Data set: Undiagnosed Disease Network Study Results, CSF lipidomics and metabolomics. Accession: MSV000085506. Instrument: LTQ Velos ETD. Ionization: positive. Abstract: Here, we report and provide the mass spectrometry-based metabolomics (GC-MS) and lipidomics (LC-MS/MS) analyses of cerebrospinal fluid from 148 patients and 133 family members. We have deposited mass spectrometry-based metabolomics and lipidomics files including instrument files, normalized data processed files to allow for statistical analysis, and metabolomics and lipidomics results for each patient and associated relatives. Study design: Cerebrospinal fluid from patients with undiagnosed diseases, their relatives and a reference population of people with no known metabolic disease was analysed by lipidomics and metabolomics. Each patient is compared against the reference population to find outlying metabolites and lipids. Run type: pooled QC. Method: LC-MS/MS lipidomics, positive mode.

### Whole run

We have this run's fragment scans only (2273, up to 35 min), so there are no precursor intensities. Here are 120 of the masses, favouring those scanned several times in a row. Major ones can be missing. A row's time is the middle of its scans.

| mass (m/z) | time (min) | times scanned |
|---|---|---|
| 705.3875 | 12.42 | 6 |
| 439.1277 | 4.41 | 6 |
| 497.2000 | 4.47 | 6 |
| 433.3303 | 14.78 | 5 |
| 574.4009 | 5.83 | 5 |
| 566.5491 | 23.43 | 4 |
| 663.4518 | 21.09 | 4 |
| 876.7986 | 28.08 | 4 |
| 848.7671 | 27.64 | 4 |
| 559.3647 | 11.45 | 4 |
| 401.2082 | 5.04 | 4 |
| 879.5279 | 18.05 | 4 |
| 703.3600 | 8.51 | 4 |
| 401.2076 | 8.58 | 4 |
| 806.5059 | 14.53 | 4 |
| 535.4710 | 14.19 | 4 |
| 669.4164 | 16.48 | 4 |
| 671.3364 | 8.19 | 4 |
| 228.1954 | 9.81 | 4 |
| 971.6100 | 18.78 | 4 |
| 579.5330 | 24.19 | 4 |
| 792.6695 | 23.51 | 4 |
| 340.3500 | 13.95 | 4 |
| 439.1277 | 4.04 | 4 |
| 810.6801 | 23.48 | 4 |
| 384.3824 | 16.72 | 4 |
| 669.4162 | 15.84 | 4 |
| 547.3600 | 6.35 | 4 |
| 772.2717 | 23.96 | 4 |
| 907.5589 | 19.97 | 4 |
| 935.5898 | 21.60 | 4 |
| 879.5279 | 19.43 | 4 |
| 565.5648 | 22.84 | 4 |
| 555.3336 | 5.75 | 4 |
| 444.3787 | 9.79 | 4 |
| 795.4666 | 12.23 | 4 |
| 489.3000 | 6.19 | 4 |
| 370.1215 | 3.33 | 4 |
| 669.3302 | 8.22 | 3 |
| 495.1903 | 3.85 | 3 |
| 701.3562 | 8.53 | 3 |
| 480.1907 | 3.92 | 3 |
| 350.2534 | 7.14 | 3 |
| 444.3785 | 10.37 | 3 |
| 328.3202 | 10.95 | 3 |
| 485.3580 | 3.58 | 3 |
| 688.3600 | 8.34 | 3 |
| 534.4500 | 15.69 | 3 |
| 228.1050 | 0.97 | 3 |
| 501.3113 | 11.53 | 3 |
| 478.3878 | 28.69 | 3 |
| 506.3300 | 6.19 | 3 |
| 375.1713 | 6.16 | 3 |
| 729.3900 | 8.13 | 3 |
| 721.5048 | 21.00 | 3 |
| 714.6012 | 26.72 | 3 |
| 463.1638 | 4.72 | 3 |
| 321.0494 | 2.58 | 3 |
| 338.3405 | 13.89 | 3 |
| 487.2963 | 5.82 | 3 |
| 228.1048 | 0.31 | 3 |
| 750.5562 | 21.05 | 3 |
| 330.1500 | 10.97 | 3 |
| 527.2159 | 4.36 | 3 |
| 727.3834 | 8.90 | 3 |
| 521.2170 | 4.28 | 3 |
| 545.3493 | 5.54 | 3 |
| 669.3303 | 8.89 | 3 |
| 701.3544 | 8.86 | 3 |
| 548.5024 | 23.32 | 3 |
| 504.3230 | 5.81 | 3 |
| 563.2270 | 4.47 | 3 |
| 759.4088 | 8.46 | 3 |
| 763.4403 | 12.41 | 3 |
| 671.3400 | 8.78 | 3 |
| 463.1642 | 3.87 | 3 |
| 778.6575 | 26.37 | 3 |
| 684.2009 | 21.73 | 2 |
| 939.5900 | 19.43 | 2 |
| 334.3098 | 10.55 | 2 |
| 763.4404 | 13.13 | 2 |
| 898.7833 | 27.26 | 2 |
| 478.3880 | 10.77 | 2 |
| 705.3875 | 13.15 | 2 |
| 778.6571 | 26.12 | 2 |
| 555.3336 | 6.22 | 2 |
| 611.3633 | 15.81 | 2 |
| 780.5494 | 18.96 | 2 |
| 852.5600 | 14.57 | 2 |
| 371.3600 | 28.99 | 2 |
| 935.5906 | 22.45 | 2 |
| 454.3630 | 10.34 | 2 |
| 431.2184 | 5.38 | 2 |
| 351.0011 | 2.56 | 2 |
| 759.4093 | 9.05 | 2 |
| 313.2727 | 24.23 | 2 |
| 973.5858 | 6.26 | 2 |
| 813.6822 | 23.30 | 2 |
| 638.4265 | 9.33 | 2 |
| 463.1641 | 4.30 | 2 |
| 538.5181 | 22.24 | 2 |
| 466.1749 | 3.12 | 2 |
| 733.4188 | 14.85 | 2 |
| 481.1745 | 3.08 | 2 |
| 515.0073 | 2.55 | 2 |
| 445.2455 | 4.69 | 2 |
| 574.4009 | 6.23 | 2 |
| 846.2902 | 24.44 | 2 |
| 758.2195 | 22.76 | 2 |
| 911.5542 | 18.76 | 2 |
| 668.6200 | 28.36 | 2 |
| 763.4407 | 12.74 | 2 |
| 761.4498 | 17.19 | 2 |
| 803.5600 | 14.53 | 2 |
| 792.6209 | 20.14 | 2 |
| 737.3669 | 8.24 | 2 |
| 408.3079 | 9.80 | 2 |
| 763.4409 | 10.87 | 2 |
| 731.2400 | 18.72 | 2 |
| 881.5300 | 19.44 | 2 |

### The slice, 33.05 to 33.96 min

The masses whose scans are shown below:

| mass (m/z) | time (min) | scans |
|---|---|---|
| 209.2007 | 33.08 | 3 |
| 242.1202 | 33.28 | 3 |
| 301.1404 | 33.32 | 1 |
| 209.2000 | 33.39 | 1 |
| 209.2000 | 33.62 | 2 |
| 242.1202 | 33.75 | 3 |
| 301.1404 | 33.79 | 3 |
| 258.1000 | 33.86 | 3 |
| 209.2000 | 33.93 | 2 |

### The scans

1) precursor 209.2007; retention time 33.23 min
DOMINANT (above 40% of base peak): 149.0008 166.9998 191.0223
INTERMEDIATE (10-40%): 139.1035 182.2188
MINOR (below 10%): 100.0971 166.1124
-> Ion formula probably C13H25N2+. A better scan would help confirm this. Some main peaks are unassigned, so the spectrum may be mixed.

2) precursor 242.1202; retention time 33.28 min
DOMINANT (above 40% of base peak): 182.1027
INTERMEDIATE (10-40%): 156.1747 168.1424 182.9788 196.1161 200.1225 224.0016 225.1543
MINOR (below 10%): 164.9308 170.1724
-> Neutral losses: CH2O2 to 196.1161.

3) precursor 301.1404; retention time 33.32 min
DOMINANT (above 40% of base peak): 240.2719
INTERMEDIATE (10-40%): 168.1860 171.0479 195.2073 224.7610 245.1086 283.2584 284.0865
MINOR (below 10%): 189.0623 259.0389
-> The ion is C16H22NaO4+. A better scan would help confirm this.

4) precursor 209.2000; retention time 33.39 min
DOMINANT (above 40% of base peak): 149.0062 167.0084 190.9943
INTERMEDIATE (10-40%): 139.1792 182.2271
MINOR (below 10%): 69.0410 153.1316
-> Ion formula probably C13H25N2+. A better scan would help confirm this. Some main peaks are unassigned, so the spectrum may be mixed.

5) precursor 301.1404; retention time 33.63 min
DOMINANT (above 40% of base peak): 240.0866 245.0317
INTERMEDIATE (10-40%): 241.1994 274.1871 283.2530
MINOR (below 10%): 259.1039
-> The ion is C16H22NaO4+. This ion alone may not settle the call.

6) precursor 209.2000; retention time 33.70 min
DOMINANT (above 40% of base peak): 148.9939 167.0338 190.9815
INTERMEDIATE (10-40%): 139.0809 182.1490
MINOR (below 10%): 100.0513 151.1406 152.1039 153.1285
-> Reads as siloxane background ion. A better scan would help confirm this. Confidence 0.85.

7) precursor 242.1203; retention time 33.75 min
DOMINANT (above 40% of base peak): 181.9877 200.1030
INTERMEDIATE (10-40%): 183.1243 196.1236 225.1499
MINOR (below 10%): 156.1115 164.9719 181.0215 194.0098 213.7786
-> Ion formula probably C12H20NO2S+. A better scan would help confirm this. Some main peaks are unassigned, so the spectrum may be mixed.

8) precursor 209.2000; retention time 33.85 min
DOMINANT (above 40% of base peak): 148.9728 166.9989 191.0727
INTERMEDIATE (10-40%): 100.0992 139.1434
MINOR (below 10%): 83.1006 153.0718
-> Reads as siloxane background ion. A better scan would help confirm this. Confidence 0.85.

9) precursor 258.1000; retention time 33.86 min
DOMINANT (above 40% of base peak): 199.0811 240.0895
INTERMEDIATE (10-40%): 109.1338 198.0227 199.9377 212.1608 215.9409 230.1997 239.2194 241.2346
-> Neutral losses: H2O to 240.0895.

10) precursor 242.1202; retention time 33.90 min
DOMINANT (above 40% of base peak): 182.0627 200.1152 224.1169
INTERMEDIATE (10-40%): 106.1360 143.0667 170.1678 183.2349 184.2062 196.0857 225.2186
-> Ion formula probably C12H20NO2S+. Some main peaks are unassigned, so the spectrum may be mixed.

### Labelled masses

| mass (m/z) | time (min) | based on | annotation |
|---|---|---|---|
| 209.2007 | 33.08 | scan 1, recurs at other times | tentatively C13H25N2+ (the spectrum may be mixed) (perhaps background, or a peak's tail) |
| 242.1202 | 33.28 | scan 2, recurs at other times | unlabelled (perhaps background, or a peak's tail) |
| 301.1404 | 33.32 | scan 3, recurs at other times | probably C16H22NaO4+ (perhaps background, or a peak's tail) |
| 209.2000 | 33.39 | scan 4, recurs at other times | tentatively C13H25N2+ (the spectrum may be mixed) (perhaps background, or a peak's tail) |
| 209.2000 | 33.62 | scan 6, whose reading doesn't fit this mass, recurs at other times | unlabelled (perhaps background, or a peak's tail) |
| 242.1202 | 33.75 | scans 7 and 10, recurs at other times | tentatively C12H20NO2S+ (the spectrum may be mixed) (perhaps background, or a peak's tail) |
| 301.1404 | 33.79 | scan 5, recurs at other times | probably C16H22NaO4+ (perhaps background, or a peak's tail) |
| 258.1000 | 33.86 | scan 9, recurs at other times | unlabelled (perhaps background, or a peak's tail) |
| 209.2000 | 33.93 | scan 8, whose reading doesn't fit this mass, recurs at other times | unlabelled (perhaps background, or a peak's tail) |